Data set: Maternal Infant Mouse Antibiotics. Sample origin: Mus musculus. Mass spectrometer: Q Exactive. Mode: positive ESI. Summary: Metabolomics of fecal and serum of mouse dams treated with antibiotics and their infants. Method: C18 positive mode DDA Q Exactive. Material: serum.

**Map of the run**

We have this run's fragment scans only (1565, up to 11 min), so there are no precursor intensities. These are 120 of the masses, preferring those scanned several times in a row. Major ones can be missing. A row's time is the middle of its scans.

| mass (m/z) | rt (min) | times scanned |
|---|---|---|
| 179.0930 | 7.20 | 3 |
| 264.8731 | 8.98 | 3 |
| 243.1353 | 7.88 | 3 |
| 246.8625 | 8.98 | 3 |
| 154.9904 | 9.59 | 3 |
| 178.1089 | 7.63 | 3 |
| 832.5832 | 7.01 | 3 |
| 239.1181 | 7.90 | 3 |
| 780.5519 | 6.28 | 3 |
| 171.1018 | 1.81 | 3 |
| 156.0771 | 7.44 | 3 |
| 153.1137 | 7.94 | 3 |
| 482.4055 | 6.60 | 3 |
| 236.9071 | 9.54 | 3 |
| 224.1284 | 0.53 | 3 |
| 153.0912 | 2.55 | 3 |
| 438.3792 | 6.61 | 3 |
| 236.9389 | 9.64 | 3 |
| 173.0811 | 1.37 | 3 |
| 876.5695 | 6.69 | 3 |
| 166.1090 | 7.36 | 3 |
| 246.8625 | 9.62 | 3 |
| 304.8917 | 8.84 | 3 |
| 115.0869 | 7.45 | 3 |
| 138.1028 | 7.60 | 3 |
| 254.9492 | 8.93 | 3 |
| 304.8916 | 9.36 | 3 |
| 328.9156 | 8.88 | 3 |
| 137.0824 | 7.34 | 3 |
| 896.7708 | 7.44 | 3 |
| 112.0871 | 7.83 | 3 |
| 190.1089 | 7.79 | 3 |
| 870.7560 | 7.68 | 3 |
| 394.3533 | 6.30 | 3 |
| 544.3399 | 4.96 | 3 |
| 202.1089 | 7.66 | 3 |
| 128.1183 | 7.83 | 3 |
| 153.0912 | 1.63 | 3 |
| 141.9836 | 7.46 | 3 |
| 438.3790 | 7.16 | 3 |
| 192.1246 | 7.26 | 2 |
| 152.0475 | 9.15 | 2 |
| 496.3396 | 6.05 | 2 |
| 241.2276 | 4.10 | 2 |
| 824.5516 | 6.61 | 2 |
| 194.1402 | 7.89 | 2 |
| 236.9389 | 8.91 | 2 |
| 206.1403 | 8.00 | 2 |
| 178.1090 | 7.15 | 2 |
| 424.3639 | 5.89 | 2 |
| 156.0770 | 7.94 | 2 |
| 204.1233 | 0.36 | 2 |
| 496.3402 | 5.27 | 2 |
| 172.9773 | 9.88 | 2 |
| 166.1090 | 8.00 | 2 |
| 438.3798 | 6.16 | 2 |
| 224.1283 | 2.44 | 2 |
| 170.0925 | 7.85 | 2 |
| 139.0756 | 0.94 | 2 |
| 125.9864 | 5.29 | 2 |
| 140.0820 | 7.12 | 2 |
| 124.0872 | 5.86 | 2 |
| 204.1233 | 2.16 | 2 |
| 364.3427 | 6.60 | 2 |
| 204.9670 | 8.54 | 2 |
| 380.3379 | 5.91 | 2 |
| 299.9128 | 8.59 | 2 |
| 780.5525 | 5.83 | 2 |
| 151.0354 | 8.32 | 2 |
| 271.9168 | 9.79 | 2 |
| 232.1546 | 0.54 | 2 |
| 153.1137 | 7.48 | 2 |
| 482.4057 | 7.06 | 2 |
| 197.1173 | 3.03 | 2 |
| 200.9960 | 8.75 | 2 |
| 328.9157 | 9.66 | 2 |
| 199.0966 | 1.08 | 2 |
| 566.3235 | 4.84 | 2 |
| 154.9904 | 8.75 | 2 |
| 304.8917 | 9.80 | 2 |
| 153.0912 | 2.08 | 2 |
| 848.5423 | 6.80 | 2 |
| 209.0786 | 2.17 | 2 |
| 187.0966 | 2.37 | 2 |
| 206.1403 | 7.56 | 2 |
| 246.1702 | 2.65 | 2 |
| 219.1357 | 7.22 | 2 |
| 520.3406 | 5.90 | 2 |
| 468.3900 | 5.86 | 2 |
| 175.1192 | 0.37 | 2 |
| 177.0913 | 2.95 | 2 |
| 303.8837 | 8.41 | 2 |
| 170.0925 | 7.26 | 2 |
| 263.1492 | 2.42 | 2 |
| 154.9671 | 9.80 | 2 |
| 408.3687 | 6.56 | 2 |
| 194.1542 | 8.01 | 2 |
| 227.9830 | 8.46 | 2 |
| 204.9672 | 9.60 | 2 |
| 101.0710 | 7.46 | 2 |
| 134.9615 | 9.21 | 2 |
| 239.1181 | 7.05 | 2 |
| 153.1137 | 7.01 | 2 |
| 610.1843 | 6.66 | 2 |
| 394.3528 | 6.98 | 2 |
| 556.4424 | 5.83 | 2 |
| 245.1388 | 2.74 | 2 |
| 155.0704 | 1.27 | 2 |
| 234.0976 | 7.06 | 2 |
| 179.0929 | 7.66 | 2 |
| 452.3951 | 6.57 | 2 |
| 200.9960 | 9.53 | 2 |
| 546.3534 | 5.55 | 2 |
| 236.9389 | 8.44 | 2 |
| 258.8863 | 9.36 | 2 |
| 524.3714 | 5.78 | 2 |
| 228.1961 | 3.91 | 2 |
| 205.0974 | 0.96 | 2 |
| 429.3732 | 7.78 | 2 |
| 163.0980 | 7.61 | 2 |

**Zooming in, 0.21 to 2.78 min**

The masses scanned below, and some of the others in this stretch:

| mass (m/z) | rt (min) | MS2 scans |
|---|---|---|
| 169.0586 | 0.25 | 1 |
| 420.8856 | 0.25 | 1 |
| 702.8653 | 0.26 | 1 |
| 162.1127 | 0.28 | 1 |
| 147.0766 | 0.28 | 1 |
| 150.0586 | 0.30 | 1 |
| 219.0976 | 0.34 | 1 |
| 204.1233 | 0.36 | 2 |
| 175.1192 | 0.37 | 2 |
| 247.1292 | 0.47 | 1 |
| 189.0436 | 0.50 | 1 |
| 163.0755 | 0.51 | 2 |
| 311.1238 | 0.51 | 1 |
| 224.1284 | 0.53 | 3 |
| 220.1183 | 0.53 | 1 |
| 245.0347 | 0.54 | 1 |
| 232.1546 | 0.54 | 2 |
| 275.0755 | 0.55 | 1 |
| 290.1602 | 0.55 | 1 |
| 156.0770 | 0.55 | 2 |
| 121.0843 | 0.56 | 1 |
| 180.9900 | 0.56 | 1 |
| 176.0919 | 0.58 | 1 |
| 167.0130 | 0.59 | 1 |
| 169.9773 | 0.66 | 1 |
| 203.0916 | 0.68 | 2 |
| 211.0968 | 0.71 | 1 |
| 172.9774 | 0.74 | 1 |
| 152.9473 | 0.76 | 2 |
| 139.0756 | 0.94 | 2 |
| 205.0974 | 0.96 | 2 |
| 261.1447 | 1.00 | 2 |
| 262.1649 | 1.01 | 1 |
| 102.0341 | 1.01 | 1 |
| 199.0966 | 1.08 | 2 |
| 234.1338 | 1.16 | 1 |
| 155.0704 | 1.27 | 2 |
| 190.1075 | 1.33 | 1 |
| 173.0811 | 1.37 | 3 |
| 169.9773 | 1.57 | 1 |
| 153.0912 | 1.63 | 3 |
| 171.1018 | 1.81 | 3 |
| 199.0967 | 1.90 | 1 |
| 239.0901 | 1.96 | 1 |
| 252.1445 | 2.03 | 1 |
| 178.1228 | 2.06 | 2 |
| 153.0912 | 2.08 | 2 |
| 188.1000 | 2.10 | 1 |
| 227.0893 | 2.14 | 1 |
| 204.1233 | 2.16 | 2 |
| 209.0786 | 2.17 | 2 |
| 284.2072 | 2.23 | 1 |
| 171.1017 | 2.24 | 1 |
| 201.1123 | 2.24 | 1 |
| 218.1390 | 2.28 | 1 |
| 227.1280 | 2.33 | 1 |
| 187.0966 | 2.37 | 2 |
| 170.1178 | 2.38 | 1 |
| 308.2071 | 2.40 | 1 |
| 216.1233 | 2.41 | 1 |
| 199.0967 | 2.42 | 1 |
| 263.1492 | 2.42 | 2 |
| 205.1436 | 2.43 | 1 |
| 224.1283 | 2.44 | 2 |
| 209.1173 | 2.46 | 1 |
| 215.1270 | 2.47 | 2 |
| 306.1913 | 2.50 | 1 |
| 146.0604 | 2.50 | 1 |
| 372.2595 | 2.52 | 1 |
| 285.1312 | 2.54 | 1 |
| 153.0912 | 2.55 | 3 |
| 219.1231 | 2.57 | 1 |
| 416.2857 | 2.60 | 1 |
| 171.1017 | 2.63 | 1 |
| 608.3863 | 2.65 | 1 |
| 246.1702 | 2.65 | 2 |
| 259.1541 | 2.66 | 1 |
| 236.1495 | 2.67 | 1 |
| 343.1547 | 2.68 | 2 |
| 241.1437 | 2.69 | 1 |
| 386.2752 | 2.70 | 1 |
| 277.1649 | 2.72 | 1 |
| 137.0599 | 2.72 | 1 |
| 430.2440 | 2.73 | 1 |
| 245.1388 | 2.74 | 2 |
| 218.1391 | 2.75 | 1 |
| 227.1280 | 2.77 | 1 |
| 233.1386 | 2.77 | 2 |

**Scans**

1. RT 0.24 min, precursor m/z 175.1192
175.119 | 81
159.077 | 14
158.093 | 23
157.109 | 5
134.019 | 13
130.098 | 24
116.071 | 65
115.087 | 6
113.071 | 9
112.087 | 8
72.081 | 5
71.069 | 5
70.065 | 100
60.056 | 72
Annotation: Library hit: Arginine; C6H14N4O2; [M+H]+; N=C(N)NCCCC(N)C(=O)O. Belongs to Organic acids and derivatives > Carboxylic acids and derivatives.
Peaks: 70.065 = C4H8N+ | 72.081 = C4H10N+ | 112.087 = C5H10N3+ | 113.071 = C5H9N2O+ | 115.087 = C5H11N2O+ | 116.071 = C5H10NO2+ | 130.098 = C5H12N3O+ | 157.109 = C6H13N4O+ | 158.093 = C6H12N3O2+ | 175.119 = C6H15N4O2+ (precursor)

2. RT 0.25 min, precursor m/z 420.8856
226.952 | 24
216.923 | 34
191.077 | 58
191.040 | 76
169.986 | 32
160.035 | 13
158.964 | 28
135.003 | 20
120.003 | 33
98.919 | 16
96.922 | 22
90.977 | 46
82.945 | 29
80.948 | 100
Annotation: Likely inorganic or metal-containing ion.

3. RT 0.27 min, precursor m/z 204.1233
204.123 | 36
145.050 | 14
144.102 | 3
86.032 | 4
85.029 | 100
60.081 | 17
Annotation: Level 2: Acetylcarnitine | C9H18NO4 | [M]+ | CC(=O)OC(CC(=O)O)C[N+](C)(C)C Regioisomers cannot be ruled out by MS2. Compound class: Lipids and lipid-like molecules / Fatty Acyls.
Peaks: 60.081 = C3H10N+ protonated trimethylamine | 85.029 = C4H5O2+ acylcarnitine marker | 144.102 = C7H14NO2+ | 145.050 = C6H9O4+ | 204.123 = C9H18NO4+ (precursor)

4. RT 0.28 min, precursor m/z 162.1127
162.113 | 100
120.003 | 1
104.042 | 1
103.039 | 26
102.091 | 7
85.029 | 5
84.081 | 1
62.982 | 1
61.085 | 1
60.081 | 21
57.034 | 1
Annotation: Ion formula C7H16NO3+; adduct and structure open.
Peaks: 60.081 = C3H10N+ | 85.029 = C4H5O2+ | 102.091 = C5H12NO+ | 103.039 = C4H7O3+ | 162.113 = C7H16NO3+ (precursor)

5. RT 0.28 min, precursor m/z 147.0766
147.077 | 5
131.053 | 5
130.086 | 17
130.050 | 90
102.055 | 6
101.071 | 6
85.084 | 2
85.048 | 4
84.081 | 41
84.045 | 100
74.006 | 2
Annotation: C5H10N2O3, seen as [M+H]+. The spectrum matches Glutamine, C(CC(N)C(=O)O)C(N)=O (MSI level 2).
Peaks: 84.045 = C4H6NO+ | 101.071 = C4H9N2O+ | 102.055 = C4H8NO2+ | 130.050 = C5H8NO3+ | 147.077 = C5H11N2O3+ (precursor)

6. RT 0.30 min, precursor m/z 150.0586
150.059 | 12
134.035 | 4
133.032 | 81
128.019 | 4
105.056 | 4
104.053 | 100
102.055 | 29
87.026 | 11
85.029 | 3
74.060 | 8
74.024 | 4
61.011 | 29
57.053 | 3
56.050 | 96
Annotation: Putatively Methionine (C5H11NO2S, [M+H]+): CSCCC(N)C(=O)O. (Carboxylic acids and derivatives).
Peaks: 56.050 = C3H6N+ | 61.011 = C2H5S+ | 74.024 = C2H4NO2+ | 74.060 = C3H8NO+ | 85.029 = C4H5O2+ | 87.026 = C4H7S+ | 102.055 = C4H8NO2+ | 104.053 = C4H10NS+ | 133.032 = C5H9O2S+ | 150.059 = C5H12NO2S+ (precursor)

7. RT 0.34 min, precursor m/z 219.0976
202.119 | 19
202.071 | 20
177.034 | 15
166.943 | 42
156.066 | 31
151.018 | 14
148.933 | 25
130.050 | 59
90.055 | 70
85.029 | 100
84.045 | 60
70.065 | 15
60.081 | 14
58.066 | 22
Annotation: Ion C8H15N2O5+, likely [M+H]+ of C8H14N2O5; structure open. Likely class: Carboxylic acids and derivatives.
Ranked candidates for C8H14N2O5 [M+H]+: CC(NC(=O)CCC(N)C(=O)O)C(=O)O (34%) | gamma-glutamyl-beta-alanine, NC(CCC(=O)NCCC(=O)O)C(=O)O (4%) | not listed (62%)
Peaks: 58.066 = C3H8N+ | 60.081 = C3H10N+ | 70.065 = C4H8N+ | 84.045 = C4H6NO+ | 85.029 = C4H5O2+ | 90.055 = C3H8NO2+ | 130.050 = C5H8NO3+ | 156.066 = C7H10NO3+ | 202.071 = C8H12NO5+

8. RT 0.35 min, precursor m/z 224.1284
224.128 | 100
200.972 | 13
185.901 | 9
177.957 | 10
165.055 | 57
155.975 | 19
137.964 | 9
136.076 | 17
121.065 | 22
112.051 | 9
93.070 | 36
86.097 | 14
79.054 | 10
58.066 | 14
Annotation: Ion formula C12H18NO3+; adduct and structure open.
Peaks: 58.066 = C3H8N+ | 79.054 = C6H7+ | 86.097 = C5H12N+ | 93.070 = C7H9+ | 121.065 = C8H9O+ | 136.076 = C8H10NO+ | 165.055 = C9H9O3+ | 224.128 = C12H18NO3+ (precursor)

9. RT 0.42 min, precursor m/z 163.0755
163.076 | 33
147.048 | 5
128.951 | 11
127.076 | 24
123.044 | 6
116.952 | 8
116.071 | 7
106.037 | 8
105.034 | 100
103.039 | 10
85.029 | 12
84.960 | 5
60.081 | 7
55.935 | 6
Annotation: Ion formula C10H11O2+; adduct and structure open. May be an in-source fragment.
Peaks: 85.029 = C4H5O2+ | 105.034 = C7H5O+ | 123.044 = C7H7O2+ | 163.076 = C10H11O2+ (precursor)

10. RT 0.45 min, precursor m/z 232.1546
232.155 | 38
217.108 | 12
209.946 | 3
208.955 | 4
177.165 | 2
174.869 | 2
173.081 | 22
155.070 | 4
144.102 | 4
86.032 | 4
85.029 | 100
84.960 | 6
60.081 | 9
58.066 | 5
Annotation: Lipid: CAR 4:0 (C11H21NO4, [M+H]+).
Peaks: 58.066 = C3H8N+ | 60.081 = C3H10N+ | 85.029 = C4H5O2+ | 155.070 = C8H11O3+ | 173.081 = C8H13O4+ | 232.155 = C11H22NO4+ (precursor)

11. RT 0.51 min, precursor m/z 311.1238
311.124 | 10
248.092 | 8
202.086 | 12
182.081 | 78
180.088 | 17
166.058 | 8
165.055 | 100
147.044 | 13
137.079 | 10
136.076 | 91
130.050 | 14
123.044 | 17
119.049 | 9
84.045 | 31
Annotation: [M+H]+, C14H18N2O6, NC(CCC(O)=NC(Cc1ccc(O)cc1)C(=O)O)C(=O)O, Glutamyltyrosine [level 2].
Peaks: 84.045 = C4H6NO+ | 119.049 = C8H7O+ | 123.044 = C7H7O2+ | 130.050 = C5H8NO3+ | 136.076 = C8H10NO+ tyrosine immonium | 147.044 = C9H7O2+ | 165.055 = C9H9O3+ | 182.081 = C9H12NO3+ | 202.086 = C12H12NO2+ | 248.092 = C13H14NO4+ | 311.124 = C14H19N2O6+ (precursor)

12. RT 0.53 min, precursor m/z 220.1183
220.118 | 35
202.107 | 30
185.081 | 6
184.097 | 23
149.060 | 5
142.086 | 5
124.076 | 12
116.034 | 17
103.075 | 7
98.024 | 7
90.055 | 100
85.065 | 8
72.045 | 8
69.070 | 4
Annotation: pantothenic acid, C9H17NO5, [M+H]+, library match (level 2). SMILES CC(C)(CO)C(O)C(=O)NCCC(=O)O.
Peaks: 69.070 = C5H9+ | 72.045 = C3H6NO+ | 85.065 = C5H9O+ | 90.055 = C3H8NO2+ | 98.024 = C4H4NO2+ | 103.075 = C5H11O2+ | 116.034 = C4H6NO3+ | 124.076 = C7H10NO+ | 142.086 = C7H12NO2+ | 184.097 = C9H14NO3+ | 202.107 = C9H16NO4+ | 220.118 = C9H18NO5+ (precursor)

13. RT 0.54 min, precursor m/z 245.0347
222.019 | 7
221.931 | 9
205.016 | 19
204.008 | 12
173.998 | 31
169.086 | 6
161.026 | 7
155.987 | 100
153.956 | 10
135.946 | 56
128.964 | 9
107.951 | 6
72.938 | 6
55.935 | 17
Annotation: Reads as iron adduct ion (FeC8H15NO4+).

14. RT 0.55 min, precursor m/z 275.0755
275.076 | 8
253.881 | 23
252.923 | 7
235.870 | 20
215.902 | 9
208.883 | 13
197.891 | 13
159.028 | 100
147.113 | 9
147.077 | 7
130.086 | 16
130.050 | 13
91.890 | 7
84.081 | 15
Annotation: [2M+Na]+ of C5H6N2O2; best candidate, uncertain: Thymine, Cc1cnc(O)nc1O. This ion alone may not settle the call.
Peaks: 84.081 = C5H10N+ | 130.050 = C5H8NO3+ | 159.028 = C5H4N4NaO+ | 275.076 = C10H12N4NaO4+ (precursor)

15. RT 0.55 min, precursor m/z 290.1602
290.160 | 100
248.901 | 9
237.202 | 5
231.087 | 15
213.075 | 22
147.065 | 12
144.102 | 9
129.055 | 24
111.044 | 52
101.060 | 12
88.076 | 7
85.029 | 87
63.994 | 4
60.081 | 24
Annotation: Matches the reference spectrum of CAR 6:1;O2: C13H23NO6, ion [M+H]+. Only the carbons, unsaturation and extra oxygens of the chain are known. Compound class: acylcarnitine.
Peaks: 60.081 = C3H10N+ | 85.029 = C4H5O2+ | 101.060 = C5H9O2+ | 111.044 = C6H7O2+ | 129.055 = C6H9O3+ | 144.102 = C7H14NO2+ | 213.075 = C10H13O5+ | 231.087 = C10H15O6+ | 290.160 = C13H24NO6+ (precursor)

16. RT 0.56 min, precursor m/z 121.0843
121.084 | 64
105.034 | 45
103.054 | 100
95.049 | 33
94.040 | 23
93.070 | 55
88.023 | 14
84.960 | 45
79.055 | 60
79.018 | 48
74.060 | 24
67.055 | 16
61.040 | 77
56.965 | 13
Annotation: Ion formula C8H10N+; adduct and structure open. The selected precursor is its M+1 isotope peak.

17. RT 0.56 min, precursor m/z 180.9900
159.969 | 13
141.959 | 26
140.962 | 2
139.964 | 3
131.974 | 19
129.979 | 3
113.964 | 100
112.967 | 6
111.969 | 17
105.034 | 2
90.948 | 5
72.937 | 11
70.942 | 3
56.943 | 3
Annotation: Likely inorganic or metal-containing ion.

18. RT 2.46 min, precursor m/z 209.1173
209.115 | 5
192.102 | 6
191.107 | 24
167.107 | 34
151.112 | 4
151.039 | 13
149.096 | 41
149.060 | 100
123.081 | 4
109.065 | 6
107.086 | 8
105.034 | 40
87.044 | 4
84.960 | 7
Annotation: Ion formula C12H17O3+; adduct and structure open.
Peaks: 87.044 = C4H7O2+ | 105.034 = C7H5O+ | 107.086 = C8H11+ | 109.065 = C7H9O+ | 123.081 = C8H11O+ | 149.060 = C9H9O2+ | 149.096 = C10H13O+ | 151.039 = C8H7O3+ | 151.112 = C10H15O+ | 167.107 = C10H15O2+ | 191.107 = C12H15O2+ | 209.115 = C12H17O3+ (precursor)

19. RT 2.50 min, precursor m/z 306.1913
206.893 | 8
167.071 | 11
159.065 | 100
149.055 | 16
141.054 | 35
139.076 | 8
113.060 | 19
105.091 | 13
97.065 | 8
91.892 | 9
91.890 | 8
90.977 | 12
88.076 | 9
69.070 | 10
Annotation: Ion formula C14H28NO6+; adduct and structure open.
Peaks: 69.070 = C5H9+ | 88.076 = C4H10NO+ | 97.065 = C6H9O+ | 105.091 = C5H13O2+ | 113.060 = C6H9O2+ | 139.076 = C8H11O2+ | 141.054 = C7H9O3+ | 159.065 = C7H11O4+ | 167.071 = C9H11O3+

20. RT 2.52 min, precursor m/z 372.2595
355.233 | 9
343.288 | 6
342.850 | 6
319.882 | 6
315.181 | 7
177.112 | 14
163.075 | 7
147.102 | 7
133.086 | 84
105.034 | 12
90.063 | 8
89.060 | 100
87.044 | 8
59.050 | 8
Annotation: Ion C16H38NO8+, likely [M+NH4]+ of C16H34O8; structure open. Likely class: Organooxygen compounds.
Peaks: 59.050 = C3H7O+ | 87.044 = C4H7O2+ | 89.060 = C4H9O2+ | 105.034 = C7H5O+ | 133.086 = C6H13O3+ | 147.102 = C7H15O3+ | 163.075 = C10H11O2+ | 177.112 = C8H17O4+ | 355.233 = C16H35O8+

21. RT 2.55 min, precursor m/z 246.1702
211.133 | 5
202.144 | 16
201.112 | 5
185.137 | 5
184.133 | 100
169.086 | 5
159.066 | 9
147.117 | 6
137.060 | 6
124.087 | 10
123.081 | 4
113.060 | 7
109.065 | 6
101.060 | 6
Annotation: Ion formula C12H24NO4+; adduct and structure open.
Peaks: 101.060 = C5H9O2+ | 109.065 = C7H9O+ | 113.060 = C6H9O2+ | 123.081 = C8H11O+ | 147.117 = C11H15+ | 159.066 = C7H11O4+ | 169.086 = C9H13O3+ | 184.133 = C10H18NO2+ | 201.112 = C10H17O4+ | 202.144 = C10H20NO3+ | 211.133 = C12H19O3+

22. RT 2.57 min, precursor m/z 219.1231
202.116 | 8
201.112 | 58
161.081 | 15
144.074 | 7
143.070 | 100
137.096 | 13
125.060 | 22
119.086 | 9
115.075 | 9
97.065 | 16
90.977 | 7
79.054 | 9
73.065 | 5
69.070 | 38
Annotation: Ion C10H19O5+, likely [M+H]+ of C10H18O5; structure open. Likely class: Hydroxy acids and derivatives.
Ranked candidates for C10H18O5 [M+H]+: 7-(3-hydroxypropoxy)-7-oxoheptanoic acid, O=C(O)CCCCCC(=O)OCCCO (in silico) (14%) | CC(O)COC(=O)CCCCCC(=O)O (in silico) (3%) | not listed (83%)
Peaks: 69.070 = C5H9+ | 73.065 = C4H9O+ | 79.054 = C6H7+ | 97.065 = C6H9O+ | 115.075 = C6H11O2+ | 119.086 = C9H11+ | 125.060 = C7H9O2+ | 137.096 = C9H13O+ | 143.070 = C7H11O3+ | 161.081 = C7H13O4+ | 201.112 = C10H17O4+

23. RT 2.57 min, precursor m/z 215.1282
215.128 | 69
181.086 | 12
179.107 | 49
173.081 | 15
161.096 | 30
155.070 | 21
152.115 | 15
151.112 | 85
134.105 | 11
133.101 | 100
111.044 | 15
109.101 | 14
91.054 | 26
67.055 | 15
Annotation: Ion C11H19O4+, likely [M+H]+ of C11H18O4; structure open.
Peaks: 67.055 = C5H7+ | 91.054 = C7H7+ | 109.101 = C8H13+ | 111.044 = C6H7O2+ | 133.101 = C10H13+ | 151.112 = C10H15O+ | 155.070 = C8H11O3+ | 161.096 = C11H13O+ | 173.081 = C8H13O4+ | 179.107 = C11H15O2+ | 181.086 = C10H13O3+ | 215.128 = C11H19O4+ (precursor)

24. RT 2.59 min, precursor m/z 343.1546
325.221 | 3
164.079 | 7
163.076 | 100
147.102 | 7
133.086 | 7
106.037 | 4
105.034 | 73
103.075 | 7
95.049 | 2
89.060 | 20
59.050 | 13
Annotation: Ion formula C20H23O5+; adduct and structure open. Likely class: Benzene and substituted derivatives.
Peaks: 59.050 = C3H7O+ | 103.075 = C5H11O2+ | 105.034 = C7H5O+ | 147.102 = C7H15O3+ | 163.076 = C10H11O2+

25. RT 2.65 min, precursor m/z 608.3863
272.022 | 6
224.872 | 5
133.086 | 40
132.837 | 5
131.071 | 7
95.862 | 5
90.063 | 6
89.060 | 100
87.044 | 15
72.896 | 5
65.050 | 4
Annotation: HO-PEG13-OH, OCCOCCOCCOCCOCCOCCOCCOCCOCCOCCOCCOCCOCCO; C26H54O14, [M+NH4]+. No standard was run. Likely class: Organooxygen compounds.
Ranked candidates for C26H54O14 [M+NH4]+: HO-PEG13-OH, OCCOCCOCCOCCOCCOCCOCCOCCOCCOCCOCCOCCOCCO (95%) | not listed (5%)
Peaks: 87.044 = C4H7O2+ | 89.060 = C4H9O2+ | 131.071 = C6H11O3+ | 133.086 = C6H13O3+

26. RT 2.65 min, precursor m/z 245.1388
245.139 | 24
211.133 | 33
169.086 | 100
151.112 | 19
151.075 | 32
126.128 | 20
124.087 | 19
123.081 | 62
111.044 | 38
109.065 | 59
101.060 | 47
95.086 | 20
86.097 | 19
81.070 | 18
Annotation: Formula only (level 4): C12H20O5, [M+H]+.
Peaks: 81.070 = C6H9+ | 95.086 = C7H11+ | 101.060 = C5H9O2+ | 109.065 = C7H9O+ | 111.044 = C6H7O2+ | 123.081 = C8H11O+ | 151.075 = C9H11O2+ | 151.112 = C10H15O+ | 169.086 = C9H13O3+ | 245.139 = C12H21O5+ (precursor)

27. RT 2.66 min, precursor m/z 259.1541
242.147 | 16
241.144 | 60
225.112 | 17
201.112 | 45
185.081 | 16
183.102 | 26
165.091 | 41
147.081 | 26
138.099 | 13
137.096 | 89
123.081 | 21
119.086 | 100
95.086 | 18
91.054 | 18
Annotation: Ion formula C13H23O5+; adduct and structure open.
Peaks: 91.054 = C7H7+ | 95.086 = C7H11+ | 119.086 = C9H11+ | 123.081 = C8H11O+ | 137.096 = C9H13O+ | 147.081 = C10H11O+ | 165.091 = C10H13O2+ | 183.102 = C10H15O3+ | 185.081 = C9H13O4+ | 201.112 = C10H17O4+ | 225.112 = C12H17O4+ | 241.144 = C13H21O4+

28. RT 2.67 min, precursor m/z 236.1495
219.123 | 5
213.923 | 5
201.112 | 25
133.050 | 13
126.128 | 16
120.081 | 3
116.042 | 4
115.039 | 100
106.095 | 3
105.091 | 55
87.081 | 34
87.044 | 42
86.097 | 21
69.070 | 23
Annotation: Ion formula C10H22NO5+; adduct and structure open.
Peaks: 69.070 = C5H9+ | 87.044 = C4H7O2+ | 87.081 = C5H11O+ | 105.091 = C5H13O2+ | 115.039 = C5H7O3+ | 133.050 = C5H9O4+ | 201.112 = C10H17O4+ | 219.123 = C10H19O5+

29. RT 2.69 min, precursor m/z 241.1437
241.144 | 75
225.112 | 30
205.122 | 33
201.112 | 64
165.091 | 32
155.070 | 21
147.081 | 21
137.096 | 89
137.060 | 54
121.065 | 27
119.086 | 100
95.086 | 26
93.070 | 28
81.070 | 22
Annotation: Ion formula C13H21O4+; adduct and structure open.
Peaks: 81.070 = C6H9+ | 93.070 = C7H9+ | 95.086 = C7H11+ | 119.086 = C9H11+ | 121.065 = C8H9O+ | 137.060 = C8H9O2+ | 137.096 = C9H13O+ | 147.081 = C10H11O+ | 155.070 = C8H11O3+ | 165.091 = C10H13O2+ | 201.112 = C10H17O4+ | 205.122 = C13H17O2+ | 225.112 = C12H17O4+ | 241.144 = C13H21O4+ (precursor)

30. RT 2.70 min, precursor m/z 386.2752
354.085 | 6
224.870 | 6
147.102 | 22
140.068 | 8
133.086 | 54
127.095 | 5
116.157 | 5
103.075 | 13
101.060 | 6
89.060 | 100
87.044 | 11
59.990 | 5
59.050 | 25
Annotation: Ion C17H40NO8+, likely [M+NH4]+ of C17H36O8; structure open. Likely class: Organooxygen compounds.
Peaks: 59.050 = C3H7O+ | 87.044 = C4H7O2+ | 89.060 = C4H9O2+ | 101.060 = C5H9O2+ | 103.075 = C5H11O2+ | 133.086 = C6H13O3+ | 147.102 = C7H15O3+

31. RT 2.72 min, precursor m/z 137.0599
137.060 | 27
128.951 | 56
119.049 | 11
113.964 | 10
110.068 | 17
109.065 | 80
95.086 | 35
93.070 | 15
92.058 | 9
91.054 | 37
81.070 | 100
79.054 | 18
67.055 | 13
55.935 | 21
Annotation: Ion formula C8H9O2+; adduct and structure open.
Peaks: 67.055 = C5H7+ | 79.054 = C6H7+ | 81.070 = C6H9+ | 91.054 = C7H7+ | 93.070 = C7H9+ | 109.065 = C7H9O+ | 119.049 = C8H7O+ | 137.060 = C8H9O2+ (precursor)

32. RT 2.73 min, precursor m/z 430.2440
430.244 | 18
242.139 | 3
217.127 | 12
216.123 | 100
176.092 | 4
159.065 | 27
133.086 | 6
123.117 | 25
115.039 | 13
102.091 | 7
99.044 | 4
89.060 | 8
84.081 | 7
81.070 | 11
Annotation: Ion C21H36NO8+, likely [M+H]+ of C21H35NO8; structure open. Likely class: Carboxylic acids and derivatives.
Ranked candidates for C21H35NO8 [M+H]+: COC(=O)CCC(=O)OCCN1C(C)(C)CC(OC(=O)CCC(=O)OC)CC1(C)C (58%) | not listed (42%)
Peaks: 81.070 = C6H9+ | 84.081 = C5H10N+ | 89.060 = C4H9O2+ | 99.044 = C5H7O2+ | 102.091 = C5H12NO+ | 115.039 = C5H7O3+ | 123.117 = C9H15+ | 133.086 = C6H13O3+ | 159.065 = C7H11O4+ | 176.092 = C7H14NO4+ | 216.123 = C10H18NO4+ | 430.244 = C21H36NO8+ (precursor)

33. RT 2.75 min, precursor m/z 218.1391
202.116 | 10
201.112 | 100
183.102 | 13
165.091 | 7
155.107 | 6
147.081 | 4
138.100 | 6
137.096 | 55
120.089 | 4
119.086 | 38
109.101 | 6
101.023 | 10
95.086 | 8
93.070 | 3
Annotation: Ion formula C10H20NO4+; adduct and structure open.
Peaks: 95.086 = C7H11+ | 101.023 = C4H5O3+ | 109.101 = C8H13+ | 119.086 = C9H11+ | 137.096 = C9H13O+ | 155.107 = C9H15O2+ | 165.091 = C10H13O2+ | 183.102 = C10H15O3+ | 201.112 = C10H17O4+

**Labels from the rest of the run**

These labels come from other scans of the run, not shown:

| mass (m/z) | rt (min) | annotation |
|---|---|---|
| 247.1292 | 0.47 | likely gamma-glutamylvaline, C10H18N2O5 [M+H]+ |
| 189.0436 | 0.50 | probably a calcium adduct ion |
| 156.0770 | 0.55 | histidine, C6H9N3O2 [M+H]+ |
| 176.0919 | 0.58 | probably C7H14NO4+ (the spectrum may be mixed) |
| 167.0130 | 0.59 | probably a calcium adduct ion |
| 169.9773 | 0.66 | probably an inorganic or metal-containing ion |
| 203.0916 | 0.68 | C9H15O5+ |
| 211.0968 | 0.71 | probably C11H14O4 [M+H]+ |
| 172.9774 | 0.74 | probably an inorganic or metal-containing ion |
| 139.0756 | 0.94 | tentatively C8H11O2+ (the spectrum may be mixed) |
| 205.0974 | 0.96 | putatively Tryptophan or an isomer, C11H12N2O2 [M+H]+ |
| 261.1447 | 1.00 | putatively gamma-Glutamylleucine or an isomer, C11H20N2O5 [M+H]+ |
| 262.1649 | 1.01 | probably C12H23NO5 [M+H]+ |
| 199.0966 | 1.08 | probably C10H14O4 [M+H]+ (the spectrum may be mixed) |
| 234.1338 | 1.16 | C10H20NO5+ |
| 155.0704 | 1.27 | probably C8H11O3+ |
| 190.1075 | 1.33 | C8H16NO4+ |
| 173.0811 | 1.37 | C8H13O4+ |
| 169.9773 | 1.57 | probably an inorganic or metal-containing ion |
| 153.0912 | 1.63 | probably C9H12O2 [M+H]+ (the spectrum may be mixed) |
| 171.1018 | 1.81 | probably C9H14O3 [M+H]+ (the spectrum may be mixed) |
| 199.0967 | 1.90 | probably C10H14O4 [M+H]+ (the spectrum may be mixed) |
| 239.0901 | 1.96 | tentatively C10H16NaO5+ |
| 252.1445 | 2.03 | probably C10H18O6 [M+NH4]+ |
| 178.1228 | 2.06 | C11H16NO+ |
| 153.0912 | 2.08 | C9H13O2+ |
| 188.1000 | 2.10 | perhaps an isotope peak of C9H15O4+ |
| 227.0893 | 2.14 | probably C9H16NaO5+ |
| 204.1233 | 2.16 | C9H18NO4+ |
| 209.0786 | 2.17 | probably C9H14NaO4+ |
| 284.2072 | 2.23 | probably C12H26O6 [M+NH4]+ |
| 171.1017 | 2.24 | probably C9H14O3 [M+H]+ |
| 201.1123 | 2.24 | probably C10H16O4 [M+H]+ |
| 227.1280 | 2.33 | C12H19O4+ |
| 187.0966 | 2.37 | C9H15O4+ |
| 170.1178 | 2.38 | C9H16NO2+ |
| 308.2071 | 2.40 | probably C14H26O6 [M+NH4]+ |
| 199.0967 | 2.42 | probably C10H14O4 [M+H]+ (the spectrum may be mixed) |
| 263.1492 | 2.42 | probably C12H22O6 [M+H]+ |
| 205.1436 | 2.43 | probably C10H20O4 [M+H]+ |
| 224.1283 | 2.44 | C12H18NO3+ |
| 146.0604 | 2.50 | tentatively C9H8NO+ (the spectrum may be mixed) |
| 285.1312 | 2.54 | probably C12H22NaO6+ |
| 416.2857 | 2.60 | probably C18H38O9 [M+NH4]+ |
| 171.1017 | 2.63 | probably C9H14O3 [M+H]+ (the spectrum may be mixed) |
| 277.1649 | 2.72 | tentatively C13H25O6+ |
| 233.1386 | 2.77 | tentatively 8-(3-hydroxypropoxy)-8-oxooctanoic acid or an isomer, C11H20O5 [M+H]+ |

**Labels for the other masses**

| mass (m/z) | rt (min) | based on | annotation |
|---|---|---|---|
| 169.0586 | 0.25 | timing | probably [M+Na]+ of the molecule that gives 147.0766 (putatively Glutamine) |
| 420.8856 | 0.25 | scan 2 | probably an inorganic or metal-containing ion |
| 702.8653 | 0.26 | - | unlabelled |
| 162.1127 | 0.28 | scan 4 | C7H16NO3+ |
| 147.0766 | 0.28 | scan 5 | putatively Glutamine, C5H10N2O3 [M+H]+ |
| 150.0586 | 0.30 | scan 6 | putatively Methionine, C5H11NO2S [M+H]+ |
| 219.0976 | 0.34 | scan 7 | probably C8H14N2O5 [M+H]+ |
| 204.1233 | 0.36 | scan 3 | putatively Acetylcarnitine, C9H18NO4 [M]+ |
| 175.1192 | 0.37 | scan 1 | putatively Arginine, C6H14N4O2 [M+H]+ |
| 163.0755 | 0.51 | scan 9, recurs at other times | C10H11O2+ (perhaps background, or a peak's tail) |
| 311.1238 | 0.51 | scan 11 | putatively Glutamyltyrosine, C14H18N2O6 [M+H]+ |
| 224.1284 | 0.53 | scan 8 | C12H18NO3+ |
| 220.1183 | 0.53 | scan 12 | putatively pantothenic acid, C9H17NO5 [M+H]+ |
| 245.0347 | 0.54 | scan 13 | probably an iron adduct ion |
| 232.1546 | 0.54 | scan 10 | CAR 4:0, C11H21NO4 [M+H]+ |
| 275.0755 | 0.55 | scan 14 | tentatively Thymine, C5H6N2O2 [2M+Na]+ |
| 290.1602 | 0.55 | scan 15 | putatively CAR 6:1;O2, C13H23NO6 [M+H]+ |
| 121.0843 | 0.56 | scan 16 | perhaps an isotope peak of C8H10N+ |
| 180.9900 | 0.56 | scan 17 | probably an inorganic or metal-containing ion |
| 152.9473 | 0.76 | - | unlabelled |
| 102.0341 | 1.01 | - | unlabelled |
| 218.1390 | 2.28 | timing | probably [M+NH4]+ of the molecule that gives 201.1123 (C10H16O4) |
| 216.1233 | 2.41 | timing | probably [M+NH4]+ of the molecule that gives 199.0967 (C10H14O4) |
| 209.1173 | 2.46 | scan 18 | C12H17O3+ |
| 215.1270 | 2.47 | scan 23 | probably C11H18O4 [M+H]+ |
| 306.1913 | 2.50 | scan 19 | C14H28NO6+ |
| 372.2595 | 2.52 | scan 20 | probably C16H34O8 [M+NH4]+ |
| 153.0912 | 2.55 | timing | probably [M+H-H2O]+ of the molecule that gives 171.1017 (C9H14O3) |
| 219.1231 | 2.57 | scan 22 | probably C10H18O5 [M+H]+ |
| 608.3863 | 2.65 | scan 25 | HO-PEG13-OH, C26H54O14 [M+NH4]+, usually a lab contaminant |
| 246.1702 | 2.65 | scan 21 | C12H24NO4+ |
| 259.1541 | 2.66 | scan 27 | C13H23O5+ |
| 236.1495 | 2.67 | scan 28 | C10H22NO5+ |
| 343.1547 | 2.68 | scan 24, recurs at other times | C20H23O5+ (perhaps background, or a peak's tail) |
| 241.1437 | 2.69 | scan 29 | C13H21O4+ |
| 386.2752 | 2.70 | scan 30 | probably C17H36O8 [M+NH4]+ |
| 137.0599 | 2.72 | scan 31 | C8H9O2+ |
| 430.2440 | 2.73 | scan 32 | probably C21H35NO8 [M+H]+ |
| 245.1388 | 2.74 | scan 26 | probably C12H20O5 [M+H]+ |
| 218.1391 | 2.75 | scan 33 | C10H20NO4+ |
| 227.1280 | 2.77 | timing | probably [M+H-H2O]+ of the molecule that gives 245.1388 (C12H20O5) |

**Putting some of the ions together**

- At 0.28 min, 2 masses probably come from one molecule, putatively Glutamine (C5H10N2O3): 147.0766 [M+H]+ and 169.0586 [M+Na]+.
- At 2.24 min, 2 masses probably come from one molecule, C10H16O4: 201.1123 [M+H]+ and 218.1390 [M+NH4]+.
- At 2.42 min, 2 masses probably come from one molecule, C10H14O4: 199.0967 [M+H]+ and 216.1233 [M+NH4]+.
- At 2.63 min, 2 masses probably come from one molecule, C9H14O3: 171.1017 [M+H]+ and 153.0912 [M+H-H2O]+.
- At 2.74 min, 2 masses probably come from one molecule, C12H20O5: 245.1388 [M+H]+ and 227.1280 [M+H-H2O]+.